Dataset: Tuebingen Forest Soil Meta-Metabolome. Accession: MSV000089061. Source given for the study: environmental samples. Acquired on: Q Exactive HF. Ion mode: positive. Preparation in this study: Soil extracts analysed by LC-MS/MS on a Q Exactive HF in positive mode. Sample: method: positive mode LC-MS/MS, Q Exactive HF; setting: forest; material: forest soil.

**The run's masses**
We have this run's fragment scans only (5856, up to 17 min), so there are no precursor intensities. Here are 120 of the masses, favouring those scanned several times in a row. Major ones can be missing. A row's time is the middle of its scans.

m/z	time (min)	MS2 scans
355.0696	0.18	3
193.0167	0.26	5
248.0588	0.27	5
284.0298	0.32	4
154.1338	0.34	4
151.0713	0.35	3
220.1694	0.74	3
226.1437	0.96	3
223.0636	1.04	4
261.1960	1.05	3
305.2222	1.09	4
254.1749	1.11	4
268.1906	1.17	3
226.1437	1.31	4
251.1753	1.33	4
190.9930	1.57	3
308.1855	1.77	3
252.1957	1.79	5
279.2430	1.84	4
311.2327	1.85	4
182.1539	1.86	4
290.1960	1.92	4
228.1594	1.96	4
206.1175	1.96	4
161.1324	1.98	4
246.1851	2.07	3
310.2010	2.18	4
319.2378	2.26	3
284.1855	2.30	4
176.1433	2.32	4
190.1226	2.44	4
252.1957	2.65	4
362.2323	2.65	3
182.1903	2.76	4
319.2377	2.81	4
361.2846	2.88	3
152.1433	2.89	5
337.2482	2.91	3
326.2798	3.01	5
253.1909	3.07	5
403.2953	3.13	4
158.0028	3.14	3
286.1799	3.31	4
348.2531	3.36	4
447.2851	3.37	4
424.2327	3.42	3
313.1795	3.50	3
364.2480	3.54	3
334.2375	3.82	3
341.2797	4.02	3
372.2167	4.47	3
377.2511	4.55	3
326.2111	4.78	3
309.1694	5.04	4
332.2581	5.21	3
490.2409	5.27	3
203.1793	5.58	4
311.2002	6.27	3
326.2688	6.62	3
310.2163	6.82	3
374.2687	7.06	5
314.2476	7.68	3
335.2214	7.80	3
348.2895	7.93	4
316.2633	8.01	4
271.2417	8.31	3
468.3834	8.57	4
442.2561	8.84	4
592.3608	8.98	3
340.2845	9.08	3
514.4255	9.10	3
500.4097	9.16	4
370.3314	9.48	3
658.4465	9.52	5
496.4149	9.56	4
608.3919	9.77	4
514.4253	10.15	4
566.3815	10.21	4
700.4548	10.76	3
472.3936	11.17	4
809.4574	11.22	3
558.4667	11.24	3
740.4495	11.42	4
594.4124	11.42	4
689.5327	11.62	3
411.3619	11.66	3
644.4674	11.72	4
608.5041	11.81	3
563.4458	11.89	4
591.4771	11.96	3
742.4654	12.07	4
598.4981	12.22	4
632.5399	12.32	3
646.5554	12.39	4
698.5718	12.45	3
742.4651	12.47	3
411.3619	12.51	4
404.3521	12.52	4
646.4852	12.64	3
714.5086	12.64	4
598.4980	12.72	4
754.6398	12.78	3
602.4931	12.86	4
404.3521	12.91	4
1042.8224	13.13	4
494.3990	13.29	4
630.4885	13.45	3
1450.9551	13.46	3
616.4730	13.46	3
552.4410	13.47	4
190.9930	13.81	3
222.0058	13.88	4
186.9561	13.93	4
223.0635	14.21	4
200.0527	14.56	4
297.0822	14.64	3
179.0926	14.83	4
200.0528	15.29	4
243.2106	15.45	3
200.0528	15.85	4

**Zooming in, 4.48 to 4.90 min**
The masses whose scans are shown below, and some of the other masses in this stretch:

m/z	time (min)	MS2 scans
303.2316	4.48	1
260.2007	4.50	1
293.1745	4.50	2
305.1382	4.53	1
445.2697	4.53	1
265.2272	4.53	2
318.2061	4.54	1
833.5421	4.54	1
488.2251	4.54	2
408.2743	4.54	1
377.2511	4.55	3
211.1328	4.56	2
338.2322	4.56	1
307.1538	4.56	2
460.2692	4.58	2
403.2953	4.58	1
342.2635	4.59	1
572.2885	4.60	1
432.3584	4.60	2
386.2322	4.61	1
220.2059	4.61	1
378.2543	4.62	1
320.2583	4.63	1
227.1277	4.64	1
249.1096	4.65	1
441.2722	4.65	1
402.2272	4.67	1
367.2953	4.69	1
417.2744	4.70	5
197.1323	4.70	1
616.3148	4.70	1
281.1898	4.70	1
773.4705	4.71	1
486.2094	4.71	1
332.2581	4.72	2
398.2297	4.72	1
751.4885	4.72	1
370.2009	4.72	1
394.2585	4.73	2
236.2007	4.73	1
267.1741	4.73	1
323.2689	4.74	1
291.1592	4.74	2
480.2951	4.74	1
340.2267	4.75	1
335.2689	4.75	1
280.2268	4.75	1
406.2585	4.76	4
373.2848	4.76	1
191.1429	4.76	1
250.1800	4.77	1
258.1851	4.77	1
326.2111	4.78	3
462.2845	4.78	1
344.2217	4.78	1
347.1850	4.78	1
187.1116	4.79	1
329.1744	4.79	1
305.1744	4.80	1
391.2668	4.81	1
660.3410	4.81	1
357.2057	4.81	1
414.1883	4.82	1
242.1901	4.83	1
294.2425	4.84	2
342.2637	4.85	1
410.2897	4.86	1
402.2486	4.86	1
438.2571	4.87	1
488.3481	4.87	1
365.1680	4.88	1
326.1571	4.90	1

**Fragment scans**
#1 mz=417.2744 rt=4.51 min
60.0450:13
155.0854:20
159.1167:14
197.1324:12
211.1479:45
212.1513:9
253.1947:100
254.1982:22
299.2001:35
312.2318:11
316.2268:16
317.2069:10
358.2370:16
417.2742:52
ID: Tentative composition C24H37N2O4+. This ion alone may not settle the call.
Peak formulas, by exact mass: 417.2742: C24H37N2O4+ (precursor); 358.2370: C22H32NO3+ loss of C2H5NO; 316.2268: C20H30NO2+; 312.2318: C21H30NO+; 299.2001: C20H27O2+; 253.1947: C19H25+; 211.1479: C16H19+; 197.1324: C15H17+; 155.0854: C12H11+; 60.0450: C2H6NO+

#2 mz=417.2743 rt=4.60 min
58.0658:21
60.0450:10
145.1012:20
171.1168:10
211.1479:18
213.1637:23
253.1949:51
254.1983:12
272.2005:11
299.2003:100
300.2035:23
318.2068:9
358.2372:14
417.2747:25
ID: Ion formula C24H37N2O4+; adduct and structure open. This ion alone may not settle the call.
Peak formulas, by exact mass: 417.2747: C24H37N2O4+ (precursor); 358.2372: C22H32NO3+ loss of C2H5NO; 318.2068: C19H28NO3+ loss of C5H9NO; 299.2003: C20H27O2+; 272.2005: C18H26NO+; 253.1949: C19H25+; 213.1637: C16H21+; 211.1479: C16H19+; 60.0450: C2H6NO+; 58.0658: C3H8N+

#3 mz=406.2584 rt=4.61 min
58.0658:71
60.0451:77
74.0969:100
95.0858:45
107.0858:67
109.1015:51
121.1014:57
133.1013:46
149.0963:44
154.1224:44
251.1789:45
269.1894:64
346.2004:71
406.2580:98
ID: Tentative composition C23H36NO5+.
Peak formulas, by exact mass: 406.2580: C23H36NO5+ (precursor); 269.1894: C19H25O+; 154.1224: C9H16NO+; 149.0963: C10H13O+; 109.1015: C8H13+; 107.0858: C8H11+; 95.0858: C7H11+; 74.0969: C4H12N+; 60.0451: C2H6NO+; 58.0658: C3H8N+

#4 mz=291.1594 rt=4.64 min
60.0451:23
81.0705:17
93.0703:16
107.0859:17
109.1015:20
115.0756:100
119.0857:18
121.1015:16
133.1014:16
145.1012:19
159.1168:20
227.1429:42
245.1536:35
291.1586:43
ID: Ion formula C17H23O4+; adduct and structure open. A better scan would help confirm this.
Peak formulas, by exact mass: 291.1586: C17H23O4+ (precursor); 245.1536: C16H21O2+ loss of CH2O2; 227.1429: C16H19O+ loss of CH2O2 + H2O; 119.0857: C9H11+; 115.0756: C6H11O2+; 109.1015: C8H13+; 107.0859: C8H11+; 93.0703: C7H9+; 81.0705: C6H9+

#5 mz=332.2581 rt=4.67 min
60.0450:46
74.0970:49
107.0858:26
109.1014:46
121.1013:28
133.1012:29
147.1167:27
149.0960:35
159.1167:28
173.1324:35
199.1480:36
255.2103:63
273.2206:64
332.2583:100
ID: Ion C21H34NO2+, likely [M+H]+ of C21H33NO2; structure open.
Chance of each structure for C21H33NO2 [M+H]+: C=C1CC23CCC4C(C)(NC(C)=O)CCCC4(C)C2CCC1(O)C3, p=25%; other, p=75%
Peak formulas, by exact mass: 332.2583: C21H34NO2+ (precursor); 273.2206: C19H29O+ loss of C2H5NO; 255.2103: C19H27+ loss of C2H7NO2; 199.1480: C15H19+; 149.0960: C10H13O+; 109.1014: C8H13+; 107.0858: C8H11+; 74.0970: C4H12N+; 60.0450: C2H6NO+

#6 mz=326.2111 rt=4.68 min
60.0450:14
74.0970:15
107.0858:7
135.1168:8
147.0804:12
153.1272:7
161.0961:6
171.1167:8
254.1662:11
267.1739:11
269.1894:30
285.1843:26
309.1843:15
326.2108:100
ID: Tentative composition C21H28NO2+.
Peak formulas, by exact mass: 326.2108: C21H28NO2+ (precursor); 309.1843: C21H25O2+ loss of NH3; 285.1843: C19H25O2+ loss of C2H3N; 269.1894: C19H25O+ loss of C2H3NO; 267.1739: C19H23O+ loss of C2H5NO; 254.1662: C18H22O+•; 161.0961: C11H13O+; 153.1272: C10H17O+; 147.0804: C10H11O+; 107.0858: C8H11+; 74.0970: C4H12N+; 60.0450: C2H6NO+

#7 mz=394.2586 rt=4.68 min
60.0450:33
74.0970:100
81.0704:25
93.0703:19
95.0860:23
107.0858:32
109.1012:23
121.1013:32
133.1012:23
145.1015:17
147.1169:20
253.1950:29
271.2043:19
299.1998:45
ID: Ion formula C22H36NO5+; adduct and structure open.
Peak formulas, by exact mass: 253.1950: C19H25+; 109.1012: C8H13+; 107.0858: C8H11+; 95.0860: C7H11+; 93.0703: C7H9+; 81.0704: C6H9+

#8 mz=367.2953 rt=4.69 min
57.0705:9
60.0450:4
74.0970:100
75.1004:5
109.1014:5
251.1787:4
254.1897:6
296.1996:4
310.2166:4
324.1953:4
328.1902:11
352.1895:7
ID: Tentative composition C21H39N2O3+.
Peak formulas, by exact mass: 254.1897: C18H24N+; 109.1014: C8H13+; 74.0970: C4H12N+; 60.0450: C2H6NO+; 57.0705: C4H9+

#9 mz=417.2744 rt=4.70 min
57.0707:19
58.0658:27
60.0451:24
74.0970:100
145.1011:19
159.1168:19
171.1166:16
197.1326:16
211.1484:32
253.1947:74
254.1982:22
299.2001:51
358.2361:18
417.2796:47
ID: Ion formula C24H37N2O4+; adduct and structure open. This ion alone may not settle the call.
Peak formulas, by exact mass: 417.2796: C24H37N2O4+ (precursor); 299.2001: C20H27O2+; 253.1947: C19H25+; 211.1484: C16H19+; 197.1326: C15H17+; 74.0970: C4H12N+; 60.0451: C2H6NO+; 58.0658: C3H8N+; 57.0707: C4H9+

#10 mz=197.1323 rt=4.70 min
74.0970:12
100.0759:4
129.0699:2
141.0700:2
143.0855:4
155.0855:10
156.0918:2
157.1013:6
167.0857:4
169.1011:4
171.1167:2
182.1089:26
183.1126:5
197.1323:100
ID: Ion formula C15H17+; adduct and structure open.
Peak formulas, by exact mass: 197.1323: C15H17+ (precursor); 182.1089: C14H14+•; 169.1011: C13H13+ loss of C2H4; 167.0857: C13H11+ loss of C2H6; 155.0855: C12H11+ loss of C3H6; 143.0855: C11H11+ loss of C4H6; 141.0700: C11H9+ loss of C4H8; 129.0699: C10H9+ loss of C5H8

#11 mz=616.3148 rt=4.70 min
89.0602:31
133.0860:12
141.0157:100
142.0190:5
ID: Fragments with one fitting formula: 89.0602 C4H9O2+.

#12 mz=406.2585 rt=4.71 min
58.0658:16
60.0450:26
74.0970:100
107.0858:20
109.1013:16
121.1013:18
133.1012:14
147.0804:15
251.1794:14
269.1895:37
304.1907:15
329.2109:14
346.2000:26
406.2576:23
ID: Ion formula C23H36NO5+; adduct and structure open.
Peak formulas, by exact mass: 406.2576: C23H36NO5+ (precursor); 329.2109: C21H29O3+ loss of C2H7NO2; 304.1907: C18H26NO3+; 269.1895: C19H25O+; 147.0804: C10H11O+; 109.1013: C8H13+; 107.0858: C8H11+

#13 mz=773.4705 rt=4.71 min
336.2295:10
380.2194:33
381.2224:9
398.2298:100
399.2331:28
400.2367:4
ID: Ion formula C44H66N2NaO8+; adduct and structure open.
Peak formulas, by exact mass: 398.2298: C22H33NNaO4+; 380.2194: C22H31NNaO3+; 336.2295: C21H31NNaO+

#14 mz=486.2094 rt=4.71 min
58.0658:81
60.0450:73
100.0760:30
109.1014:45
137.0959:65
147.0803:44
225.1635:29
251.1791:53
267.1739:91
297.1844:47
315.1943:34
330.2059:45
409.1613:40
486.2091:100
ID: Fragments with one fitting formula: 147.0803 C10H11O+, 137.0959 C9H13O+, 109.1014 C8H13+, 100.0760 C5H10NO+.

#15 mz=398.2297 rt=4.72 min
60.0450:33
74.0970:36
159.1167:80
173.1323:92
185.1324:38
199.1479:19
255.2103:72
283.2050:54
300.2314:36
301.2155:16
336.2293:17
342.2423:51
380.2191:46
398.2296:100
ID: Ion formula C22H33NNaO4+; adduct and structure open. This ion alone may not settle the call.
Peak formulas, by exact mass: 398.2296: C22H33NNaO4+ (precursor); 380.2191: C22H31NNaO3+ loss of H2O; 336.2293: C21H31NNaO+ loss of CH2O3; 301.2155: C20H29O2+ loss of C2H4NNaO2; 283.2050: C20H27O+; 255.2103: C19H27+; 199.1479: C15H19+; 74.0970: C4H12N+; 60.0450: C2H6NO+

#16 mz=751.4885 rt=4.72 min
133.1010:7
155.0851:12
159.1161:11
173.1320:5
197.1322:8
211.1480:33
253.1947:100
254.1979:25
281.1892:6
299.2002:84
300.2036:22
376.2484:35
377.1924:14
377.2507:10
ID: Ion formula C44H67N2O8+; adduct and structure open. This ion alone may not settle the call.
Peak formulas, by exact mass: 377.1924: C16H29N2O8+; 376.2484: C22H34NO4+; 299.2002: C20H27O2+; 253.1947: C19H25+; 211.1480: C16H19+; 197.1322: C15H17+; 155.0851: C12H11+

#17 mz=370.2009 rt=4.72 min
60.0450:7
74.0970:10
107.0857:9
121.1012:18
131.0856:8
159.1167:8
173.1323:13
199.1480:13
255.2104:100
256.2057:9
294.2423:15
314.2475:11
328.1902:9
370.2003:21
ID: Ion formula C22H28NO4+; adduct and structure open. A better scan would help confirm this.
Peak formulas, by exact mass: 370.2003: C22H28NO4+ (precursor); 328.1902: C20H26NO3+ loss of C2H2O; 256.2057: C18H26N+; 255.2104: C19H27+; 199.1480: C15H19+; 107.0857: C8H11+; 74.0970: C4H12N+; 60.0450: C2H6NO+

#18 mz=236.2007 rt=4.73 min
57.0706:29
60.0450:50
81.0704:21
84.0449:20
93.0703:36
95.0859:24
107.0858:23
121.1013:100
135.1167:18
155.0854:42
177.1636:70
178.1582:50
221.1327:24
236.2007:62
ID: Ion C15H26NO+, likely [M+H]+ of C15H25NO; structure open.
Peak formulas, by exact mass: 236.2007: C15H26NO+ (precursor); 177.1636: C13H21+ loss of C2H5NO; 107.0858: C8H11+; 95.0859: C7H11+; 93.0703: C7H9+; 84.0449: C4H6NO+; 81.0704: C6H9+; 60.0450: C2H6NO+; 57.0706: C4H9+

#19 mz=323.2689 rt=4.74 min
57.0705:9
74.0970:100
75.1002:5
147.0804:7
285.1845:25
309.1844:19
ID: Fragments with one fitting formula: 74.0970 C4H12N+. Formula candidates: C19H35N2O2+ 0.30.

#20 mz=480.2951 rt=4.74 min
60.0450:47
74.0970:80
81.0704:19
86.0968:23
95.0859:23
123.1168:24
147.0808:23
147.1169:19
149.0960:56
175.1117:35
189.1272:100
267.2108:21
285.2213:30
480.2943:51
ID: Tentative composition C26H42NO7+.
Peak formulas, by exact mass: 480.2943: C26H42NO7+ (precursor); 285.2213: C20H29O+; 267.2108: C20H27+; 189.1272: C13H17O+; 175.1117: C12H15O+; 149.0960: C10H13O+; 147.0808: C10H11O+; 95.0859: C7H11+; 86.0968: C5H12N+; 81.0704: C6H9+; 74.0970: C4H12N+; 60.0450: C2H6NO+

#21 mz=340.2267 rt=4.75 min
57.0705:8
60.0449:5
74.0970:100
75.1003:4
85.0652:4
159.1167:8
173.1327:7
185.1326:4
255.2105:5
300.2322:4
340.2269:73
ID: Ion formula C22H30NO2+; adduct and structure open.
Peak formulas, by exact mass: 340.2269: C22H30NO2+ (precursor); 255.2105: C19H27+ loss of C3H3NO2; 85.0652: C5H9O+; 74.0970: C4H12N+; 60.0449: C2H6NO+; 57.0705: C4H9+

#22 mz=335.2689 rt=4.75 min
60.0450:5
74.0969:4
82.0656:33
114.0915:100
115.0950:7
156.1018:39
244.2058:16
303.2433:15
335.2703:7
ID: Tentative composition C20H35N2O2+.
Peak formulas, by exact mass: 335.2703: C20H35N2O2+ (precursor); 303.2433: C19H31N2O+ loss of CH4O; 244.2058: C17H26N+ loss of C3H9NO2; 156.1018: C8H14NO2+; 114.0915: C6H12NO+; 82.0656: C5H8N+; 74.0969: C4H12N+; 60.0450: C2H6NO+

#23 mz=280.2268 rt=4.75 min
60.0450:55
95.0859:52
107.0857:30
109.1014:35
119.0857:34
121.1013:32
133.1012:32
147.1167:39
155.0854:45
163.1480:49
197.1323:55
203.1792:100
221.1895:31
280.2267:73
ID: Ion C17H30NO2+, likely [M+H]+ of C17H29NO2; structure open.
Peak formulas, by exact mass: 280.2267: C17H30NO2+ (precursor); 221.1895: C15H25O+ loss of C2H5NO; 203.1792: C15H23+ loss of C2H7NO2; 163.1480: C12H19+; 119.0857: C9H11+; 109.1014: C8H13+; 107.0857: C8H11+; 95.0859: C7H11+; 60.0450: C2H6NO+

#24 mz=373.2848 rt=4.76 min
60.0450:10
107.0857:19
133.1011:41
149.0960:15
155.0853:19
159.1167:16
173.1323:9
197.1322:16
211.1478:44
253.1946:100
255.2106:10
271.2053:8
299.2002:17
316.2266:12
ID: Ion formula C23H37N2O2+; adduct and structure open. This ion alone may not settle the call.
Peak formulas, by exact mass: 316.2266: C20H30NO2+ loss of C3H7N; 299.2002: C20H27O2+ loss of C3H10N2; 271.2053: C19H27O+; 255.2106: C19H27+; 253.1946: C19H25+; 211.1478: C16H19+; 197.1322: C15H17+; 155.0853: C12H11+; 149.0960: C10H13O+; 107.0857: C8H11+; 60.0450: C2H6NO+

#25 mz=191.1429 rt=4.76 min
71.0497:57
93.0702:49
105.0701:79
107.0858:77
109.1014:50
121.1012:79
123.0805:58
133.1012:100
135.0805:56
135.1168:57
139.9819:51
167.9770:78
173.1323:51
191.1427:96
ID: Ion formula C13H19O+; adduct and structure open.
Peak formulas, by exact mass: 191.1427: C13H19O+ (precursor); 135.0805: C9H11O+ loss of C4H8; 123.0805: C8H11O+ loss of C5H8; 109.1014: C8H13+ loss of C5H6O; 107.0858: C8H11+ loss of C5H8O; 105.0701: C8H9+ loss of C5H10O; 93.0702: C7H9+ loss of C6H10O; 71.0497: C4H7O+

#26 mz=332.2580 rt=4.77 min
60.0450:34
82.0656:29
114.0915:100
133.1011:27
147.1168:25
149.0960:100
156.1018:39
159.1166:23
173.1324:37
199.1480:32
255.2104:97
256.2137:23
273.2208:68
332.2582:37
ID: Ion C21H34NO2+, likely [M+H]+ of C21H33NO2; structure open.
Chance of each structure for C21H33NO2 [M+H]+: C=C1CC23CCC4C(C)(NC(C)=O)CCCC4(C)C2CCC1(O)C3, p=24%; other, p=76%
Peak formulas, by exact mass: 332.2582: C21H34NO2+ (precursor); 273.2208: C19H29O+ loss of C2H5NO; 255.2104: C19H27+ loss of C2H7NO2; 199.1480: C15H19+; 156.1018: C8H14NO2+; 149.0960: C10H13O+; 114.0915: C6H12NO+; 82.0656: C5H8N+; 60.0450: C2H6NO+

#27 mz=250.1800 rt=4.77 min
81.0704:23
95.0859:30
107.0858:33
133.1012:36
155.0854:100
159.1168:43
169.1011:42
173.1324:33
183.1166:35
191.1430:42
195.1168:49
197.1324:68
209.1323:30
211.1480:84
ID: Ion C15H24NO2+, likely [M+NH4]+ of C15H20O2; structure open.
Peak formulas, by exact mass: 197.1324: C15H17+ loss of 2 H2O + NH3; 191.1430: C13H19O+ loss of C2H5NO; 183.1166: C14H15+; 169.1011: C13H13+; 155.0854: C12H11+; 107.0858: C8H11+; 95.0859: C7H11+; 81.0704: C6H9+

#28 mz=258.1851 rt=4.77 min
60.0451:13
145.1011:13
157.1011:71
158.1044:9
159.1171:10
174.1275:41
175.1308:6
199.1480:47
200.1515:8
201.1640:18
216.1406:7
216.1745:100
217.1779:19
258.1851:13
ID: Ion formula C17H24NO+; adduct and structure open.
Peak formulas, by exact mass: 258.1851: C17H24NO+ (precursor); 216.1745: C15H22N+ loss of C2H2O; 201.1640: C15H21+ loss of C2H3NO; 199.1480: C15H19+ loss of C2H5NO; 174.1275: C12H16N+ loss of C5H8O; 60.0451: C2H6NO+

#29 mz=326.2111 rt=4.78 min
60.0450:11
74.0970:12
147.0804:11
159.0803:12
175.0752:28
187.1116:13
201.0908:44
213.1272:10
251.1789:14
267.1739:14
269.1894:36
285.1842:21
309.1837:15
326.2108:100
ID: Tentative composition C21H28NO2+.
Peak formulas, by exact mass: 326.2108: C21H28NO2+ (precursor); 285.1842: C19H25O2+ loss of C2H3N; 269.1894: C19H25O+ loss of C2H3NO; 267.1739: C19H23O+ loss of C2H5NO; 251.1789: C19H23+ loss of C2H5NO2; 213.1272: C15H17O+; 201.0908: C13H13O2+; 187.1116: C13H15O+; 175.0752: C11H11O2+; 159.0803: C11H11O+; 147.0804: C10H11O+; 74.0970: C4H12N+; 60.0450: C2H6NO+

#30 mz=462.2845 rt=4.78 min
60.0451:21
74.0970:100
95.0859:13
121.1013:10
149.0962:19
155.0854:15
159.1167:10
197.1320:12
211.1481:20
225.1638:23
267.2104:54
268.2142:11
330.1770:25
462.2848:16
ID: Ion C26H40NO6+, likely [M+H]+ of C26H39NO6; structure open.
Peak formulas, by exact mass: 462.2848: C26H40NO6+ (precursor); 267.2104: C20H27+; 225.1638: C17H21+; 211.1481: C16H19+; 197.1320: C15H17+; 155.0854: C12H11+; 149.0962: C10H13O+; 95.0859: C7H11+; 74.0970: C4H12N+; 60.0451: C2H6NO+

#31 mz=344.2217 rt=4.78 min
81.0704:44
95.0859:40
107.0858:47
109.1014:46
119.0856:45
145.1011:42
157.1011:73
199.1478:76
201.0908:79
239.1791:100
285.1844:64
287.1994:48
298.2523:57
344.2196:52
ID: Ion C21H30NO3+, likely [M+H]+ of C21H29NO3; structure open.
Peak formulas, by exact mass: 344.2196: C21H30NO3+ (precursor); 285.1844: C19H25O2+ loss of C2H5NO; 239.1791: C18H23+; 201.0908: C13H13O2+; 199.1478: C15H19+; 119.0856: C9H11+; 109.1014: C8H13+; 107.0858: C8H11+; 95.0859: C7H11+; 81.0704: C6H9+

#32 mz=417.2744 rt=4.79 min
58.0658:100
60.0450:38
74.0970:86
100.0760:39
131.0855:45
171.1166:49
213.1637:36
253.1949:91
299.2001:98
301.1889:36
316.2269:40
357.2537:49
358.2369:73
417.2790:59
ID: Losses from the precursor: C2H4O2 to 357.2537. Fragments with one fitting formula: 100.0760 C5H10NO+, 74.0970 C4H12N+.

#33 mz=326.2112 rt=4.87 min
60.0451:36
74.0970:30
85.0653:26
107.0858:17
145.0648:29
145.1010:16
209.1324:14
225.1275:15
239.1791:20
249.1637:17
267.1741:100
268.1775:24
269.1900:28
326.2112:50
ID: Tentative composition C21H28NO2+.
Peak formulas, by exact mass: 326.2112: C21H28NO2+ (precursor); 269.1900: C19H25O+ loss of C2H3NO; 267.1741: C19H23O+ loss of C2H5NO; 249.1637: C19H21+ loss of C2H7NO2; 239.1791: C18H23+ loss of C3H5NO2; 225.1275: C16H17O+; 209.1324: C16H17+; 145.0648: C10H9O+; 107.0858: C8H11+; 85.0653: C5H9O+; 74.0970: C4H12N+; 60.0451: C2H6NO+

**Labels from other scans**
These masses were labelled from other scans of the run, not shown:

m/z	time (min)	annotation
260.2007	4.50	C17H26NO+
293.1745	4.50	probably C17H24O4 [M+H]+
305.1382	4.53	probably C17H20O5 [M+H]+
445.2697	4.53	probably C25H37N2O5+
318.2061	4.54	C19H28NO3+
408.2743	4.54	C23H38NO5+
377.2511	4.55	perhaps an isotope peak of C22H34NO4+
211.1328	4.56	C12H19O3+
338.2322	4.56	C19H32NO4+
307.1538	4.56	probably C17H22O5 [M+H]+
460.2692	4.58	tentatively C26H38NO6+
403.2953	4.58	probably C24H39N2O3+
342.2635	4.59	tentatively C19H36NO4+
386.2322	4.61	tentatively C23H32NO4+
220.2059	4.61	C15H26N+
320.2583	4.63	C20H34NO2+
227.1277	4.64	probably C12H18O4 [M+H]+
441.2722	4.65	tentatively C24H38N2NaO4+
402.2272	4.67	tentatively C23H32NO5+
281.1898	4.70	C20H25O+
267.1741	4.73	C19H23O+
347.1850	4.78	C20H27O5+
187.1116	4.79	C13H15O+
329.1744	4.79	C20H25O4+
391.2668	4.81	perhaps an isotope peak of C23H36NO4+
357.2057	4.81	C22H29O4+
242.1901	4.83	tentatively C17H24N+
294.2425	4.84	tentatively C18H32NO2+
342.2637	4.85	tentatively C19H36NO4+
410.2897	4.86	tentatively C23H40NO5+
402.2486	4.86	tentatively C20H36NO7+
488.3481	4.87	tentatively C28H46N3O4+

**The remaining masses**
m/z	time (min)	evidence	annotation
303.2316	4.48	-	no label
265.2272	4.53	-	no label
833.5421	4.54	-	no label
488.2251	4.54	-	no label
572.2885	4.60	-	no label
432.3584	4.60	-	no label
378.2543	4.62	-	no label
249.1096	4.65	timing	probably [M+Na]+ of the molecule that gives 227.1277 (C12H18O4)
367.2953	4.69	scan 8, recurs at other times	tentatively C21H39N2O3+ (perhaps background, or a peak's tail)
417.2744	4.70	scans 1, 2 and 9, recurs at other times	tentatively C24H37N2O4+ (perhaps background, or a peak's tail)
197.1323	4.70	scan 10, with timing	probably [M+H-2H2O]+ of the molecule that gives 250.1800 (C15H20O2)
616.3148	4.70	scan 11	no label
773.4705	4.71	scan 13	C44H66N2NaO8+
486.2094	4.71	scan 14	no label
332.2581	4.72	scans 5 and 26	probably C21H33NO2 [M+H]+
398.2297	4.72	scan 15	probably C22H33NNaO4+
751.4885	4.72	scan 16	probably C44H67N2O8+
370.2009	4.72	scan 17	probably C22H28NO4+
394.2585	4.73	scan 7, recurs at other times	C22H36NO5+ (perhaps background, or a peak's tail)
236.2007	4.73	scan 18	probably C15H25NO [M+H]+
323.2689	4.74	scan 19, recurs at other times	no label (perhaps background, or a peak's tail)
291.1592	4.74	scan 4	probably C17H23O4+
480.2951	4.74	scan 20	tentatively C26H42NO7+
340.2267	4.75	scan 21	C22H30NO2+
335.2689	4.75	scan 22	tentatively C20H35N2O2+
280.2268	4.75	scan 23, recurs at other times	probably C17H29NO2 [M+H]+ (perhaps background, or a peak's tail)
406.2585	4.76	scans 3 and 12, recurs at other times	tentatively C23H36NO5+ (perhaps background, or a peak's tail)
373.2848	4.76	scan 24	probably C23H37N2O2+
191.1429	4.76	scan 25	C13H19O+
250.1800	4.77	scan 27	probably C15H20O2 [M+NH4]+
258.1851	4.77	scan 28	C17H24NO+
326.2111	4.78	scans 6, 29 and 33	tentatively C21H28NO2+
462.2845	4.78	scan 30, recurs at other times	probably C26H39NO6 [M+H]+ (perhaps background, or a peak's tail)
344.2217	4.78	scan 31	probably C21H29NO3 [M+H]+
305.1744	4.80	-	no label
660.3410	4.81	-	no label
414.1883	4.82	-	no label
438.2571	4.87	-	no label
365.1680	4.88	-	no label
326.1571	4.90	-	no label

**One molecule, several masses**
- At 4.64 min, 2 masses probably come from one molecule, C12H18O4: 227.1277 [M+H]+ and 249.1096 [M+Na]+.
- At 4.77 min, 2 masses probably come from one molecule, C15H20O2: 250.1800 [M+NH4]+ and 197.1323 [M+H-2H2O]+.